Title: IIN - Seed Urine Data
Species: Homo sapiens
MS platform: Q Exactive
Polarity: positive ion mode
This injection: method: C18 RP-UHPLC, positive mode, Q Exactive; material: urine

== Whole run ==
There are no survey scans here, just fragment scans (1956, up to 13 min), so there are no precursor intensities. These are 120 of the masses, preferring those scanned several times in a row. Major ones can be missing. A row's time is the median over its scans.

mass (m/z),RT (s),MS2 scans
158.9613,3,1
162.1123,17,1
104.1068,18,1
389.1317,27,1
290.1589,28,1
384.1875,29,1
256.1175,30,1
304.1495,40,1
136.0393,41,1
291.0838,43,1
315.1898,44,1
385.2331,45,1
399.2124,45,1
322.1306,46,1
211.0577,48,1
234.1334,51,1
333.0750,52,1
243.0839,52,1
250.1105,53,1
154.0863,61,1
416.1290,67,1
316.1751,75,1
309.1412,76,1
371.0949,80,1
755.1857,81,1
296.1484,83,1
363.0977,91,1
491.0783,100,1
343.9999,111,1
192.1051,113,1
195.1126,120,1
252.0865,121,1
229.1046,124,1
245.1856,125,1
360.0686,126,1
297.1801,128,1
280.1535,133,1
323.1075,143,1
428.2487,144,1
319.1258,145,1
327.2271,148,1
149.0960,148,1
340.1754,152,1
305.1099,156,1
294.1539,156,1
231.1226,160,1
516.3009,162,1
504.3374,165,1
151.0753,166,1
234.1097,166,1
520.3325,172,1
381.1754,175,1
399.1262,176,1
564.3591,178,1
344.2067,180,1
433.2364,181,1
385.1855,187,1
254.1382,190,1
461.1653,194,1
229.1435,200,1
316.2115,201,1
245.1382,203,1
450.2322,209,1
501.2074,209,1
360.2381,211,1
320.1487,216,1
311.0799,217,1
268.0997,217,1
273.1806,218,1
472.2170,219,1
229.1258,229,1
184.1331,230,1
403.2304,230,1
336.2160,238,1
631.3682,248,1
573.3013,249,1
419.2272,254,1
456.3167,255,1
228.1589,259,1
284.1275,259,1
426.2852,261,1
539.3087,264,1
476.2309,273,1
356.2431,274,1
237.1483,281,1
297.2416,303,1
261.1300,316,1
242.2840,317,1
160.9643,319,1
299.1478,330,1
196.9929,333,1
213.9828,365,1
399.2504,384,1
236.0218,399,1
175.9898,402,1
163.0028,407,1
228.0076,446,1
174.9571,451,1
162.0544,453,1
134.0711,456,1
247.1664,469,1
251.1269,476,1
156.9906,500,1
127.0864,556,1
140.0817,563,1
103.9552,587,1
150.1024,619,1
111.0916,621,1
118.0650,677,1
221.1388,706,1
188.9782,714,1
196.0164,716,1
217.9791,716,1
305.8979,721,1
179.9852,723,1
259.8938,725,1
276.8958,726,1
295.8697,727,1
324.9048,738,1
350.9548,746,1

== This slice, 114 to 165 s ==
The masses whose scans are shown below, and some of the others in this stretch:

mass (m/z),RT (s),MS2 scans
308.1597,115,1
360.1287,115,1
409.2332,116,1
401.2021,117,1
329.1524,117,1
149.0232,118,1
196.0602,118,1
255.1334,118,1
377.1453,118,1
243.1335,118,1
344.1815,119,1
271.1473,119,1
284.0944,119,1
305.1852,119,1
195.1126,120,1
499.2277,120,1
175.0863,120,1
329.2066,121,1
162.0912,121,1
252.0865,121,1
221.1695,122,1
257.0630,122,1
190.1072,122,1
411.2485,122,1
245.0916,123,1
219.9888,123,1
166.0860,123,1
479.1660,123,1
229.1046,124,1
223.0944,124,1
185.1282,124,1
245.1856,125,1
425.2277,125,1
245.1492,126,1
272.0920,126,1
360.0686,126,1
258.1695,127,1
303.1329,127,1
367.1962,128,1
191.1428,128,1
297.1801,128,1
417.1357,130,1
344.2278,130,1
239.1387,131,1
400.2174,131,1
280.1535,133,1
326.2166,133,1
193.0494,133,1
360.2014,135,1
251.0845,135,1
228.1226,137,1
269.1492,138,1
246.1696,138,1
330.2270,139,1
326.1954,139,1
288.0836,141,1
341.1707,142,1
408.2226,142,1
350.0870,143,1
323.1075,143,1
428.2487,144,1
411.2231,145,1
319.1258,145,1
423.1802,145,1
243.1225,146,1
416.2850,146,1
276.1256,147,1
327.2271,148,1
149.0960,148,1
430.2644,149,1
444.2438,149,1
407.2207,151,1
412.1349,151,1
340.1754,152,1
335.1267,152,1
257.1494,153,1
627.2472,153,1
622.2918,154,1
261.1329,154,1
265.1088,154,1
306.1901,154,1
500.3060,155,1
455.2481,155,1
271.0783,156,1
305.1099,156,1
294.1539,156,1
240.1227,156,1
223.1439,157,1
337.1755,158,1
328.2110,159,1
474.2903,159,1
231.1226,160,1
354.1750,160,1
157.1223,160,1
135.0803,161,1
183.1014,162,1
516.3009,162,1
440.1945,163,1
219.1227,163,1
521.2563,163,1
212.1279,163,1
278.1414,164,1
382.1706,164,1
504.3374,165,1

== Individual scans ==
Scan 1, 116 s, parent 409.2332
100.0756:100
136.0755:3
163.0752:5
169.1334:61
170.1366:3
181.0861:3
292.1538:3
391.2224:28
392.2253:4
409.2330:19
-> Formula C21H32N2O6 ([M+H]+), rings plus double bonds: 7. No structure assigned.
Peaks:
- 409.2330 precursor
- 391.2224 C21H31N2O5+ (loss of H2O)
- 169.1334 C9H17N2O+
- 163.0752 C10H11O2+
- 100.0756 C5H10NO+

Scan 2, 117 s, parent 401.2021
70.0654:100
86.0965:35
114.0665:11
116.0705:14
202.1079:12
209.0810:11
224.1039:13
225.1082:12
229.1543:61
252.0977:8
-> Ion C17H29N4O7+, likely [M+H]+ of C17H28N4O7; structure open.
Peaks:
- 252.0977 C11H14N3O4+
- 229.1543 C11H21N2O3+
- 225.1082 C7H17N2O6+
- 209.0810 C11H13O4+
- 202.1079 C9H16NO4+
- 116.0705 C5H10NO2+
- 114.0665 C4H8N3O+
- 86.0965 C5H12N+
- 70.0654 C4H8N+

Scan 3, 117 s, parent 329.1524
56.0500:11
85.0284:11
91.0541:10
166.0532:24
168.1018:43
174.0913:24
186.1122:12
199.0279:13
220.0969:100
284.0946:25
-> Tentative composition C15H25N2O4S+.
Peaks:
- 284.0946 C13H18NO4S+ (loss of C2H7N)
- 220.0969 C12H14NO3+
- 186.1122 C9H16NO3+
- 174.0913 C11H12NO+
- 168.1018 C9H14NO2+
- 166.0532 C5H12NO3S+
- 91.0541 C7H7+
- 85.0284 C4H5O2+
- 56.0500 C3H6N+

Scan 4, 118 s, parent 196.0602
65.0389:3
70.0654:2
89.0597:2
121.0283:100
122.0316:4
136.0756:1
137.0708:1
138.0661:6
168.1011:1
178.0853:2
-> The ion is C9H10NO4+.
Peaks:
- 121.0283 C7H5O2+ (loss of C2H5NO2)

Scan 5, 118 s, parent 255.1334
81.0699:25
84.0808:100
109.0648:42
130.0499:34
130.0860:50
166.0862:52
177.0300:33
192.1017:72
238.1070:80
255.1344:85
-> Ion C12H19N2O4+, likely [M+H]+ of C12H18N2O4; structure open. Likely class: Carboxylic acids and derivatives.
Peaks:
- 255.1344 precursor
- 238.1070 C12H16NO4+ (loss of NH3)
- 192.1017 C11H14NO2+ (loss of CH5NO2)
- 166.0862 C9H12NO2+ (loss of C3H7NO2)
- 130.0860 C6H12NO2+
- 130.0499 C5H8NO3+
- 109.0648 C7H9O+
- 84.0808 C5H10N+
- 81.0699 C6H9+

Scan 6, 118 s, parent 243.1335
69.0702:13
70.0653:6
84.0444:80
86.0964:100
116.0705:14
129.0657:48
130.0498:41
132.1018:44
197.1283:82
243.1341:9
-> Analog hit: Pyroglutamylvaline | CC(C)C(NC(=O)C1CCC(=O)N1)C(=O)O | [M+H]+ | delta +14.0157 | +CH2. 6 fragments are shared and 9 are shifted. Likely C11H18N2O4, observed as [M+H]+. Suggests one more CH2 (methylated form or homolog). The formula is firmer than the structure.
Peaks:
- 243.1341 precursor
- 197.1283 C10H17N2O2+ (loss of CH2O2)
- 132.1018 C6H14NO2+
- 129.0657 C5H9N2O2+
- 116.0705 C5H10NO2+
- 86.0964 C5H12N+
- 84.0444 C4H6NO+
- 70.0653 C4H8N+
- 69.0702 C5H9+

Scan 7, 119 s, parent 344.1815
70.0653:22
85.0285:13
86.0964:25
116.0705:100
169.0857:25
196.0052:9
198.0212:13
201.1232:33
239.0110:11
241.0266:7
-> Ion C15H26N3O6+, likely [M+H]+ of C15H25N3O6; structure open. Likely class: Carboxylic acids and derivatives.
Peaks:
- 201.1232 C9H17N2O3+
- 169.0857 C9H13O3+
- 116.0705 C5H10NO2+
- 86.0964 C5H12N+
- 85.0285 C4H5O2+
- 70.0653 C4H8N+

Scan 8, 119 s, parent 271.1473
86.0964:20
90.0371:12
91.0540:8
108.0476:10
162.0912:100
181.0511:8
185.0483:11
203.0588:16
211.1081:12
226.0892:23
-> Precursor loses C2H7N to 226.0892. Small ions: 91.0540 C7H7+, 86.0964 C5H12N+. Commonly read as 86.0964 (leucine or isoleucine immonium), though other structures fit. Candidate ion formulas, none certain: C13H23N2O2S+ 0.28.

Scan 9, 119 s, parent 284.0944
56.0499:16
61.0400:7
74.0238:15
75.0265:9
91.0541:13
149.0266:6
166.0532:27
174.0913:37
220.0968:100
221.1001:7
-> Ion C13H18NO4S+, likely [M+H]+ of C13H17NO4S; structure open. Likely class: Carboxylic acids and derivatives.
Peaks:
- 220.0968 C12H14NO3+ (loss of CH4OS)
- 174.0913 C11H12NO+
- 166.0532 C5H12NO3S+
- 149.0266 C5H9O3S+
- 91.0541 C7H7+
- 75.0265 C3H7S+
- 74.0238 C2H4NO2+
- 56.0499 C3H6N+
Possible structures for C13H17NO4S [M+H]+ (probability):
- 0.22 4-methylsulfinyl-2-[(2-phenylacetyl)amino]butanoic acid, CS(=O)CCC(NC(=O)Cc1ccccc1)C(=O)O (in silico)
- 0.78 not listed

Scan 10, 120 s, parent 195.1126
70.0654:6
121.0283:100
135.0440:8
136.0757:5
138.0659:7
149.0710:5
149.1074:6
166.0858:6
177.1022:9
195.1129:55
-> The ion is C10H15N2O2+.
Peaks:
- 195.1129 precursor
- 177.1022 C10H13N2O+ (loss of H2O)
- 166.0858 C9H12NO2+ (loss of CH3N)
- 149.1074 C9H13N2+ (loss of CH2O2)
- 149.0710 C8H9N2O+ (loss of C2H6O)
- 136.0757 C8H10NO+ (loss of C2H5NO)
- 135.0440 C8H7O2+ (loss of C2H8N2)
- 121.0283 C7H5O2+ (loss of C3H10N2)
- 70.0654 C4H8N+

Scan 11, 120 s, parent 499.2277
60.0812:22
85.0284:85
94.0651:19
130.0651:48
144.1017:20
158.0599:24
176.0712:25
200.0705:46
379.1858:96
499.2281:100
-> Ion C23H35N2O10+, likely [M+H]+ of C23H34N2O10; structure open.
Peaks:
- 499.2281 precursor
- 379.1858 C19H27N2O6+
- 200.0705 C12H10NO2+
- 176.0712 C10H10NO2+
- 158.0599 C10H8NO+
- 144.1017 C7H14NO2+
- 130.0651 C9H8N+
- 94.0651 C6H8N+
- 85.0284 C4H5O2+
- 60.0812 C3H10N+
Possible structures for C23H34N2O10 [M+H]+ (probability):
- 0.15 C[N+](C)(C)CC(CC(=O)[O-])OC(=O)CCC(=O)c1ccccc1NC1OC(CO)C(O)C(O)C1O (in silico)
- 0.85 not listed

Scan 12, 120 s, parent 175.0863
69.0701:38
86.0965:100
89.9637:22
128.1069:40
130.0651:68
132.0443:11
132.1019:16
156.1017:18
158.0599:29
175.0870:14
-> Tentative composition C10H11N2O+.

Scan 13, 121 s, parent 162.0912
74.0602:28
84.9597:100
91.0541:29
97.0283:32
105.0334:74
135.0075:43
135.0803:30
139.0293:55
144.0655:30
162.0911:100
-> Tentative composition C10H12NO+. Some main peaks are unassigned, so the spectrum may be mixed.

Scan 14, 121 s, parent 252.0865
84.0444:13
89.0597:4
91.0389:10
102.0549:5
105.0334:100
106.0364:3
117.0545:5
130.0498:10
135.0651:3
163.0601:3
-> C12H13NO5, [M+H]+: 2-(phenylcarbonylamino)pentanedioic acid or an isomer (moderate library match). O=C(O)CCC(NC(=O)c1ccccc1)C(=O)O. Belongs to Carboxylic acids and derivatives.
Peaks:
- 130.0498 C5H8NO3+
- 105.0334 C7H5O+
- 102.0549 C4H8NO2+
- 84.0444 C4H6NO+

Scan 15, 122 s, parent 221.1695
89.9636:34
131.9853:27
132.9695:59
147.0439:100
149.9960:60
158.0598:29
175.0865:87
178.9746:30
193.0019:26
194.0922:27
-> No annotation.

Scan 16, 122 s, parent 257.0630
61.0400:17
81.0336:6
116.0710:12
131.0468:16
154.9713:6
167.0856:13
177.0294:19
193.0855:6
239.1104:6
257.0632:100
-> Small ions: 81.0336 C5H5O+.

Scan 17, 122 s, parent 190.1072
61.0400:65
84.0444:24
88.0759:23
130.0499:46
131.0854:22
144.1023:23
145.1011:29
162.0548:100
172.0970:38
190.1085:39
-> The ion is C8H16NO4+.

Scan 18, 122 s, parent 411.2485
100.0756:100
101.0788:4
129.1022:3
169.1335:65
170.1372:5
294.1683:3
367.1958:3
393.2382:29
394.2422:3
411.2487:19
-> Tentative composition C21H35N2O6+.
Peaks:
- 411.2487 precursor
- 393.2382 C21H33N2O5+ (loss of H2O)
- 169.1335 C9H17N2O+
- 100.0756 C5H10NO+

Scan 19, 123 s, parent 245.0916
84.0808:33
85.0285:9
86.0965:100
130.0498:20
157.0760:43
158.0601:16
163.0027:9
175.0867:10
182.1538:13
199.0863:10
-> The ion is C13H13N2O3+.

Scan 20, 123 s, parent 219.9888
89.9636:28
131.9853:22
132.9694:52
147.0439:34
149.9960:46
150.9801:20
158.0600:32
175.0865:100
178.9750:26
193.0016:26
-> Probably not a sample metabolite as such: iron adduct ion, FeC3H8N4O4+.

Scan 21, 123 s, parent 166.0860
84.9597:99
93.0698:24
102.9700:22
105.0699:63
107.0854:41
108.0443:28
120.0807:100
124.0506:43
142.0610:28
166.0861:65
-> The ion is C9H12NO2+. Possibly formed in the source.
Peaks:
- 166.0861 precursor
- 120.0807 C8H10N+ (loss of CH2O2)
- 108.0443 C6H6NO+ (loss of C3H6O)
- 107.0854 C8H11+ (loss of CHNO2)
- 105.0699 C8H9+ (loss of CH3NO2)
- 93.0698 C7H9+ (loss of C2H3NO2)

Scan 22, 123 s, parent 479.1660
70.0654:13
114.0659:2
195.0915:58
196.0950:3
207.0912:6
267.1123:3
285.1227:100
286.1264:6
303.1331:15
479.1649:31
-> Ion C22H27N2O10+, likely [M+H]+ of C22H26N2O10; structure open.
Peaks:
- 479.1649 precursor
- 303.1331 C16H19N2O4+
- 285.1227 C16H17N2O3+
- 207.0912 C14H11N2+
- 195.0915 C13H11N2+
- 70.0654 C4H8N+
Possible structures for C22H26N2O10 [M+H]+ (probability):
- 0.14 O=C(O)C1OC(OC(CC(O)C(O)CO)c2nccc3c2[nH]c2ccccc23)C(O)C(O)C1O (in silico)
- 0.06 O=C(O)C1OC(OC(CC(O)c2nccc3c2[nH]c2ccccc23)C(O)CO)C(O)C(O)C1O (in silico)
- 0.80 not listed

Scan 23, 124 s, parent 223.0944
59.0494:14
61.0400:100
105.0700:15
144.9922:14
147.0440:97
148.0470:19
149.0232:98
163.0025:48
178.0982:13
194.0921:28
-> Small ions: 59.0494 C3H7O+.

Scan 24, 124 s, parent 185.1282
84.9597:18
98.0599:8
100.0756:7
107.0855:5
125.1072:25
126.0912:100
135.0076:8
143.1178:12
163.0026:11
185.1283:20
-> Ion C9H17N2O2+, likely [M+H]+ of C9H16N2O2; structure open.
Peaks:
- 185.1283 precursor
- 143.1178 C7H15N2O+ (loss of C2H2O)
- 126.0912 C7H12NO+ (loss of C2H5NO)
- 125.1072 C7H13N2+ (loss of C2H4O2)
- 107.0855 C8H11+ (loss of CH6N2O2)
- 100.0756 C5H10NO+ (loss of C4H7NO)
- 98.0599 C5H8NO+ (loss of C4H9NO)
Possible structures for C9H16N2O2 [M+H]+ (probability):
- 0.46 N-[3-(2-oxopyrrolidin-1-yl)propyl]acetamide, CC(=O)NCCCN1CCCC1=O
- 0.54 not listed

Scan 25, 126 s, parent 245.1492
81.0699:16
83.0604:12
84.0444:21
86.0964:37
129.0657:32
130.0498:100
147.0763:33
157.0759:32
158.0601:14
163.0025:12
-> Tentatively isocaproylglutamine, CC(C)CCC(=O)NC(CCC(N)=O)C(=O)O (C11H20N2O4, [M+H]+). Likely class: Carboxylic acids and derivatives.
Peaks:
- 157.0759 C10H9N2+
- 147.0763 C5H11N2O3+ (loss of C6H10O)
- 130.0498 C5H8NO3+
- 129.0657 C5H9N2O2+
- 86.0964 C5H12N+
- 84.0444 C4H6NO+
- 83.0604 C4H7N2+
- 81.0699 C6H9+
Possible structures for C11H20N2O4 [M+H]+ (probability):
- 0.62 isocaproylglutamine, CC(C)CCC(=O)NC(CCC(N)=O)C(=O)O
- 0.17 hexanoylglutamine, CCCCCC(=O)NC(CCC(N)=O)C(=O)O
- 0.21 not listed

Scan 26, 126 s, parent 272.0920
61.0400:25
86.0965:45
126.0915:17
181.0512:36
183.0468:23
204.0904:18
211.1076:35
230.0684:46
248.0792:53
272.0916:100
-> Tentative composition C10H19NNaO4S+. This ion alone may not settle the call.

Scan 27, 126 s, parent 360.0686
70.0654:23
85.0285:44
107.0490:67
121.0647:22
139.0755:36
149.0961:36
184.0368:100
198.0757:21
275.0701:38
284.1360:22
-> Precursor loses C6H8O6 to 184.0368. Small ions: 149.0961 C10H13O+, 139.0755 C8H11O2+, 121.0647 C8H9O+, 107.0490 C7H7O+, 85.0285 C4H5O2+, 70.0654 C4H8N+. Commonly read as 70.0654 (proline immonium), though other structures fit. Candidate ion formulas, none certain: C15H15NNaO8+ 0.26; C13H18N3O5S2+ 0.13.

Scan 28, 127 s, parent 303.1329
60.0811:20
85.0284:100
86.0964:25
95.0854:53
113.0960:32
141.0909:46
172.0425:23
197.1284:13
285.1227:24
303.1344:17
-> Precursor loses H2O to 285.1227. Candidate ion formulas, none certain: C16H19N2O4+ 0.80. The first would be C16H18N2O4 as [M+H]+. Under C16H19N2O4+: assigned product ions: 285.1227 C16H17N2O3+, 141.0909 C8H13O2+, 113.0960 C7H13O+, 95.0854 C7H11+, 86.0964 C5H12N+, 85.0284 C4H5O2+, 60.0811 C3H10N+.

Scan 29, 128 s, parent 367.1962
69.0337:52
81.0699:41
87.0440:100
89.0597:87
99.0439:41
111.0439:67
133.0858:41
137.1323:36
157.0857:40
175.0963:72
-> Ion C16H31O9+, likely [M+H]+ of C16H30O9; structure open.
Peaks:
- 175.0963 C8H15O4+
- 157.0857 C8H13O3+
- 137.1323 C10H17+
- 133.0858 C6H13O3+
- 111.0439 C6H7O2+
- 99.0439 C5H7O2+
- 89.0597 C4H9O2+
- 87.0440 C4H7O2+
- 81.0699 C6H9+
- 69.0337 C4H5O+
Possible structures for C16H30O9 [M+H]+ (probability):
- 0.40 OCCOCCOCCOC=COC=COCCOCCOCCO
- 0.06 OCCOCCOCCOC1COC2C(OCCOCCO)COC12 (in silico)
- 0.54 not listed

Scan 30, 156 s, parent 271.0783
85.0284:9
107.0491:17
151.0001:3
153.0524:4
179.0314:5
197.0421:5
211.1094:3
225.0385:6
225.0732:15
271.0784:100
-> Ion C10H16NaO7+, likely [M+Na]+ of C10H16O7; structure open.
Peaks:
- 271.0784 precursor
- 225.0732 C9H14NaO5+ (loss of CH2O2)
- 197.0421 C7H10NaO5+ (loss of C3H6O2)
- 179.0314 C7H8NaO4+ (loss of C3H8O3)
- 153.0524 C6H10NaO3+
- 151.0001 C5H4NaO4+
- 107.0491 C7H7O+
- 85.0284 C4H5O2+
Possible structures for C10H16O7 [M+Na]+ (probability):
- 0.26 CCOC(=O)CC(O)(CC(=O)OCC)C(=O)O
- 0.12 5-ethoxy-3-ethoxycarbonyl-3-hydroxy-5-oxopentanoic acid, CCOC(=O)CC(O)(CC(=O)O)C(=O)OCC
- 0.62 not listed

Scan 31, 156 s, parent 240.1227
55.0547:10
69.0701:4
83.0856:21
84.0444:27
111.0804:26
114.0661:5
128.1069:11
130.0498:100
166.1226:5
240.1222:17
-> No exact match. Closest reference: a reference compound, CCCCC=CC(=O)NC(CCC(N)=O)C(=O)O ([M+H]+ 257.1496), shifted by -17.0265 (-H3N). (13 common, 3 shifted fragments) Ion formula C12H18NO4+. Suggests ammonia lost, in the source or from an ammonium adduct. The link is tentative.
Peaks:
- 240.1222 precursor
- 166.1226 C10H16NO+ (loss of C2H2O3)
- 130.0498 C5H8NO3+
- 128.1069 C7H14NO+
- 111.0804 C7H11O+
- 84.0444 C4H6NO+
- 83.0856 C6H11+
- 69.0701 C5H9+
- 55.0547 C4H7+

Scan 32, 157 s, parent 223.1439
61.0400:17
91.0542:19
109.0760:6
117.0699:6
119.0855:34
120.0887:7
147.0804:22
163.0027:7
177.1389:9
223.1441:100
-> The ion is C12H19N2O2+.
Peaks:
- 223.1441 precursor
- 177.1389 C11H17N2+ (loss of CH2O2)
- 147.0804 C10H11O+ (loss of C2H8N2O)
- 119.0855 C9H11+
- 117.0699 C9H9+
- 109.0760 C6H9N2+
- 91.0542 C7H7+

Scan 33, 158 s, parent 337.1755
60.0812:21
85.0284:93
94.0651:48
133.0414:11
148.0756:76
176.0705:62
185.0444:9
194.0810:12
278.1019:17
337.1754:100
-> Ion C17H25N2O5+, likely [M+H]+ of C17H24N2O5; structure open.
Peaks:
- 337.1754 precursor
- 278.1019 C14H16NO5+ (loss of C3H9N)
- 194.0810 C10H12NO3+
- 185.0444 C8H9O5+
- 176.0705 C10H10NO2+
- 148.0756 C9H10NO+
- 94.0651 C6H8N+
- 85.0284 C4H5O2+
- 60.0812 C3H10N+
Possible structures for C17H24N2O5 [M+H]+ (probability):
- 0.22 C[N+](C)(C)CC(CC(=O)[O-])OC(=O)CCC(=O)Nc1ccccc1 (in silico)
- 0.78 not listed

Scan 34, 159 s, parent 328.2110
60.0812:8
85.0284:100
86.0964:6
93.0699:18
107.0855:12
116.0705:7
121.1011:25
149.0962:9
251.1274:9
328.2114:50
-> [M+H]+ of CAR 10:2;O, C17H29NO5 (rule-based lipid annotation).
Peaks:
- 328.2114 precursor
- 251.1274 C14H19O4+
- 149.0962 C10H13O+
- 121.1011 C9H13+
- 116.0705 C5H10NO2+
- 107.0855 C8H11+
- 93.0699 C7H9+
- 86.0964 C5H12N+
- 85.0284 C4H5O2+
- 60.0812 C3H10N+

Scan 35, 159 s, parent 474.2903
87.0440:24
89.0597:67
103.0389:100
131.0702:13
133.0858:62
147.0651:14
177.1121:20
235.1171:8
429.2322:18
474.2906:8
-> Ion C20H44NO11+, likely [M+NH4]+ of C20H40O11; structure open.
Peaks:
- 474.2906 precursor
- 429.2322 C18H37O11+ (loss of C2H7N)
- 235.1171 C10H19O6+
- 177.1121 C8H17O4+
- 147.0651 C6H11O4+
- 133.0858 C6H13O3+
- 131.0702 C6H11O3+
- 103.0389 C4H7O3+
- 89.0597 C4H9O2+
- 87.0440 C4H7O2+
Possible structures for C20H40O11 [M+NH4]+ (probability):
- 0.19 CCOC(=O)COCCOCCOCCOCCOCCOCCOCCOCCO (in silico)
- 0.81 not listed

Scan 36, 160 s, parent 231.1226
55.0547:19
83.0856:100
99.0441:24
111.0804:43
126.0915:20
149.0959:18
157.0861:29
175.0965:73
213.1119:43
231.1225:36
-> Formula C11H18O5 ([M+H]+), rings plus double bonds: 3. No structure assigned.
Peaks:
- 231.1225 precursor
- 213.1119 C11H17O4+ (loss of H2O)
- 175.0965 C8H15O4+ (loss of C3H4O)
- 157.0861 C8H13O3+ (loss of C3H6O2)
- 149.0959 C10H13O+
- 111.0804 C7H11O+
- 99.0441 C5H7O2+
- 83.0856 C6H11+
- 55.0547 C4H7+

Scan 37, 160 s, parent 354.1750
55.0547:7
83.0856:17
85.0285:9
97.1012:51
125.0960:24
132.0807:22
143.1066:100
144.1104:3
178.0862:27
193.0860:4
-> The ion is C14H28NO9+.
Peaks:
- 193.0860 C11H13O3+
- 178.0862 C10H12NO2+
- 143.1066 C8H15O2+
- 125.0960 C8H13O+
- 97.1012 C7H13+
- 85.0285 C4H5O2+
- 83.0856 C6H11+
- 55.0547 C4H7+

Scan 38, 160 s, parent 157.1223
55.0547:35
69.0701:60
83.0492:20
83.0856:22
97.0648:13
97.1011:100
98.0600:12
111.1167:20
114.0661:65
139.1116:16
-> Ion C9H17O2+, likely [M+H]+ of C9H16O2; structure open.
Peaks:
- 139.1116 C9H15O+ (loss of H2O)
- 111.1167 C8H15+ (loss of CH2O2)
- 97.1011 C7H13+ (loss of C2H4O2)
- 97.0648 C6H9O+ (loss of C3H8O)
- 83.0856 C6H11+ (loss of C3H6O2)
- 83.0492 C5H7O+ (loss of C4H10O)
- 69.0701 C5H9+ (loss of C4H8O2)
- 55.0547 C4H7+

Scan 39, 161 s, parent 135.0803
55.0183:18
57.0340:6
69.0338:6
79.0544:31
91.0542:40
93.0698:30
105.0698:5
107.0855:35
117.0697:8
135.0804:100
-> The ion is C9H11O+.
Peaks:
- 135.0804 precursor
- 117.0697 C9H9+ (loss of H2O)
- 107.0855 C8H11+ (loss of CO)
- 105.0698 C8H9+ (loss of CH2O)
- 93.0698 C7H9+ (loss of C2H2O)
- 91.0542 C7H7+ (loss of C2H4O)
- 79.0544 C6H7+ (loss of C3H4O)
- 69.0338 C4H5O+ (loss of C5H6)
- 57.0340 C3H5O+ (loss of C6H6)
- 55.0183 C3H3O+ (loss of C6H8)

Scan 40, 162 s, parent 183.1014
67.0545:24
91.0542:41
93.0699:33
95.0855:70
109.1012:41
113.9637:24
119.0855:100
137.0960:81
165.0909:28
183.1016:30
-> The ion is C10H15O3+.
Peaks:
- 183.1016 precursor
- 165.0909 C10H13O2+ (loss of H2O)
- 137.0960 C9H13O+ (loss of CH2O2)
- 119.0855 C9H11+ (loss of CH2O2 + H2O)
- 109.1012 C8H13+ (loss of C2H2O3)
- 95.0855 C7H11+ (loss of C3H4O3)
- 93.0699 C7H9+ (loss of C3H6O3)
- 91.0542 C7H7+ (loss of C3H8O3)
- 67.0545 C5H7+

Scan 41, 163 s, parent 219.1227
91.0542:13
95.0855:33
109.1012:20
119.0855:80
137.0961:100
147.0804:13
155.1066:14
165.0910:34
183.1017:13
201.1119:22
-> Tentatively 4-hydroxydecanedioic acid, O=C(O)CCCCCC(O)CCC(=O)O or a related isomer (C10H18O5, [M+H]+). Likely class: Hydroxy acids and derivatives.
Peaks:
- 201.1119 C10H17O4+ (loss of H2O)
- 183.1017 C10H15O3+ (loss of 2 H2O)
- 165.0910 C10H13O2+ (loss of 3 H2O)
- 155.1066 C9H15O2+ (loss of CH2O2 + H2O)
- 147.0804 C10H11O+
- 137.0961 C9H13O+
- 119.0855 C9H11+
- 109.1012 C8H13+
- 95.0855 C7H11+
- 91.0542 C7H7+

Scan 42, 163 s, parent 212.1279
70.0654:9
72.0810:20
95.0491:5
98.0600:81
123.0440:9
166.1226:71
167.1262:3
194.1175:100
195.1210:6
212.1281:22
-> Ion C11H18NO3+, likely [M+H]+ of C11H17NO3; structure open.
Peaks:
- 212.1281 precursor
- 194.1175 C11H16NO2+ (loss of H2O)
- 166.1226 C10H16NO+ (loss of CH2O2)
- 123.0440 C7H7O2+ (loss of C4H11NO)
- 98.0600 C5H8NO+
- 95.0491 C6H7O+
- 72.0810 C4H10N+
- 70.0654 C4H8N+

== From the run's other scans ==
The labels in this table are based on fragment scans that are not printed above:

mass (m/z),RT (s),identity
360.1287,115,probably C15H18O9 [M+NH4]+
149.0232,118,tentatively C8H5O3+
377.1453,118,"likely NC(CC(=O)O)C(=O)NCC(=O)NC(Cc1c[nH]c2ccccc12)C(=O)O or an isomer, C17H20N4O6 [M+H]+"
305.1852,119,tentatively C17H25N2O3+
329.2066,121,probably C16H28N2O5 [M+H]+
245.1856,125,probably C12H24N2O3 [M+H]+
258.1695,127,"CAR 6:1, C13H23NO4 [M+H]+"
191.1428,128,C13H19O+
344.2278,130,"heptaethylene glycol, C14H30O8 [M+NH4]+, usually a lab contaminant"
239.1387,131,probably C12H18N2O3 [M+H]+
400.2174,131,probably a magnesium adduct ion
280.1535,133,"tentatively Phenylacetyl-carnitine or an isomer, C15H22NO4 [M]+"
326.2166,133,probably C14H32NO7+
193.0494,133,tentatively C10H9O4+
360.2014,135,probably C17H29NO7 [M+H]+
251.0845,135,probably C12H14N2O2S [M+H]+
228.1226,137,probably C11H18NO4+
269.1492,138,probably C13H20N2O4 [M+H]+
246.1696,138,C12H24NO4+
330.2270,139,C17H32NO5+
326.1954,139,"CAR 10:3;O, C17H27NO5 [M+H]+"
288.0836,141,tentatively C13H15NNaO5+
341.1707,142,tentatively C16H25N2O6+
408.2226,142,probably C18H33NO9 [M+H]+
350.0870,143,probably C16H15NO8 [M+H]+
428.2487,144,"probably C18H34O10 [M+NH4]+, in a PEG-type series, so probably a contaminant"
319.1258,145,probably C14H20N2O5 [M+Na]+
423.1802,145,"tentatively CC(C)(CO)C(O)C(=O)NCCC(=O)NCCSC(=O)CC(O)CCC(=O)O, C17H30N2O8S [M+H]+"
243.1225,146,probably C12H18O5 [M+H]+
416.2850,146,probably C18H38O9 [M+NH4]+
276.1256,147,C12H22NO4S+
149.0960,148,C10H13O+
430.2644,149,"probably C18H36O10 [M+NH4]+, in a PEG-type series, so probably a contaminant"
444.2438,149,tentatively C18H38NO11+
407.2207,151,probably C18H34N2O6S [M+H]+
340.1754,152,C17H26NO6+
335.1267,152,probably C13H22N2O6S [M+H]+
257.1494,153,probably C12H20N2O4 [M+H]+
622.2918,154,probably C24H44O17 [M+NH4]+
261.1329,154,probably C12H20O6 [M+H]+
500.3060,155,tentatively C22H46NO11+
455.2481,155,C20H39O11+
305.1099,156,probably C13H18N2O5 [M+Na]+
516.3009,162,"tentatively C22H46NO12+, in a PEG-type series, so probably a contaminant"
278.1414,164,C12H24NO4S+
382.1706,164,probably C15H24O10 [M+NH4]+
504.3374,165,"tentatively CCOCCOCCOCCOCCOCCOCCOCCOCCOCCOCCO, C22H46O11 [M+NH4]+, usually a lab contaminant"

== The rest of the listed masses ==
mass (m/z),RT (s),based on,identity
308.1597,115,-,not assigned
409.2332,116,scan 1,probably C21H32N2O6 [M+H]+
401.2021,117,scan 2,probably C17H28N4O7 [M+H]+
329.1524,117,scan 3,tentatively C15H25N2O4S+
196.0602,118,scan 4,C9H10NO4+
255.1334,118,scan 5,probably C12H18N2O4 [M+H]+
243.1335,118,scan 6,probably C11H18N2O4 [M+H]+
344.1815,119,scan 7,probably C15H25N3O6 [M+H]+
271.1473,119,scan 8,not assigned
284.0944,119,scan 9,probably C13H17NO4S [M+H]+
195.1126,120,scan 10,C10H15N2O2+
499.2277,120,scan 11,probably C23H34N2O10 [M+H]+
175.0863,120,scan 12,tentatively C10H11N2O+
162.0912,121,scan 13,tentatively C10H12NO+ (the spectrum may be mixed)
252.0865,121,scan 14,"tentatively 2-(phenylcarbonylamino)pentanedioic acid or an isomer, C12H13NO5 [M+H]+"
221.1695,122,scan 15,not assigned
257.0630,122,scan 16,not assigned
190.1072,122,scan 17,probably C8H16NO4+
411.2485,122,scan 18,tentatively C21H35N2O6+
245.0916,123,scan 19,probably C13H13N2O3+
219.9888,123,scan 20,probably an iron adduct ion
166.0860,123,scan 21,C9H12NO2+
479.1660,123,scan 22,probably C22H26N2O10 [M+H]+
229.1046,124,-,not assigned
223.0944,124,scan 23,not assigned
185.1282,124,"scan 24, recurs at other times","probably C9H16N2O2 [M+H]+ (perhaps background, or a peak's tail)"
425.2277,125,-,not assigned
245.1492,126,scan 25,"tentatively isocaproylglutamine, C11H20N2O4 [M+H]+"
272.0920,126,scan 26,tentatively C10H19NNaO4S+
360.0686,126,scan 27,not assigned
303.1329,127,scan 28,not assigned
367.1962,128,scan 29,probably C16H30O9 [M+H]+
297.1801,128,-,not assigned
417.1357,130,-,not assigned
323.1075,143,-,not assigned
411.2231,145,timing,"probably [M+H]+ of the molecule that gives 428.2487 (C18H34O10), in a PEG-type series, so probably a contaminant"
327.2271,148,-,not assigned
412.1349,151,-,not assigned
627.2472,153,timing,probably [M+Na]+ of the molecule that gives 622.2918 (C24H44O17)
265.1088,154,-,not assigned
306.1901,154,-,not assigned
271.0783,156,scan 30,probably C10H16O7 [M+Na]+
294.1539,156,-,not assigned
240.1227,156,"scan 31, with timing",probably [M+H-NH3]+ of the molecule that gives 257.1494 (C12H20N2O4)
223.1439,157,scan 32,C12H19N2O2+
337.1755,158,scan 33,probably C17H24N2O5 [M+H]+
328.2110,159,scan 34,"CAR 10:2;O, C17H29NO5 [M+H]+"
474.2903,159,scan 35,"probably C20H40O11 [M+NH4]+, in a PEG-type series, so probably a contaminant"
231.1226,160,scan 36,probably C11H18O5 [M+H]+
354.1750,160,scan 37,C14H28NO9+
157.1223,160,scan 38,probably C9H16O2 [M+H]+
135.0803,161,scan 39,C9H11O+
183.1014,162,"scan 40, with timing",probably [M+H-2H2O]+ of the molecule that gives 219.1227 (tentatively 4-hydroxydecanedioic acid or an isomer)
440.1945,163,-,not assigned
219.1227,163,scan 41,"tentatively 4-hydroxydecanedioic acid or an isomer, C10H18O5 [M+H]+"
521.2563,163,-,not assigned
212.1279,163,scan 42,probably C11H17NO3 [M+H]+

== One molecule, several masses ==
- At 144 s, 2 masses probably come from one molecule, C18H34O10, in a PEG-type series, so probably a contaminant: 428.2487 [M+NH4]+ and 411.2231 [M+H]+.
- At 153 s, 2 masses probably come from one molecule, C12H20N2O4: 257.1494 [M+H]+ and 240.1227 [M+H-NH3]+.
- At 154 s, 2 masses probably come from one molecule, C24H44O17: 622.2918 [M+NH4]+ and 627.2472 [M+Na]+.
- At 163 s, 2 masses probably come from one molecule, tentatively 4-hydroxydecanedioic acid or an isomer (C10H18O5): 219.1227 [M+H]+ and 183.1014 [M+H-2H2O]+.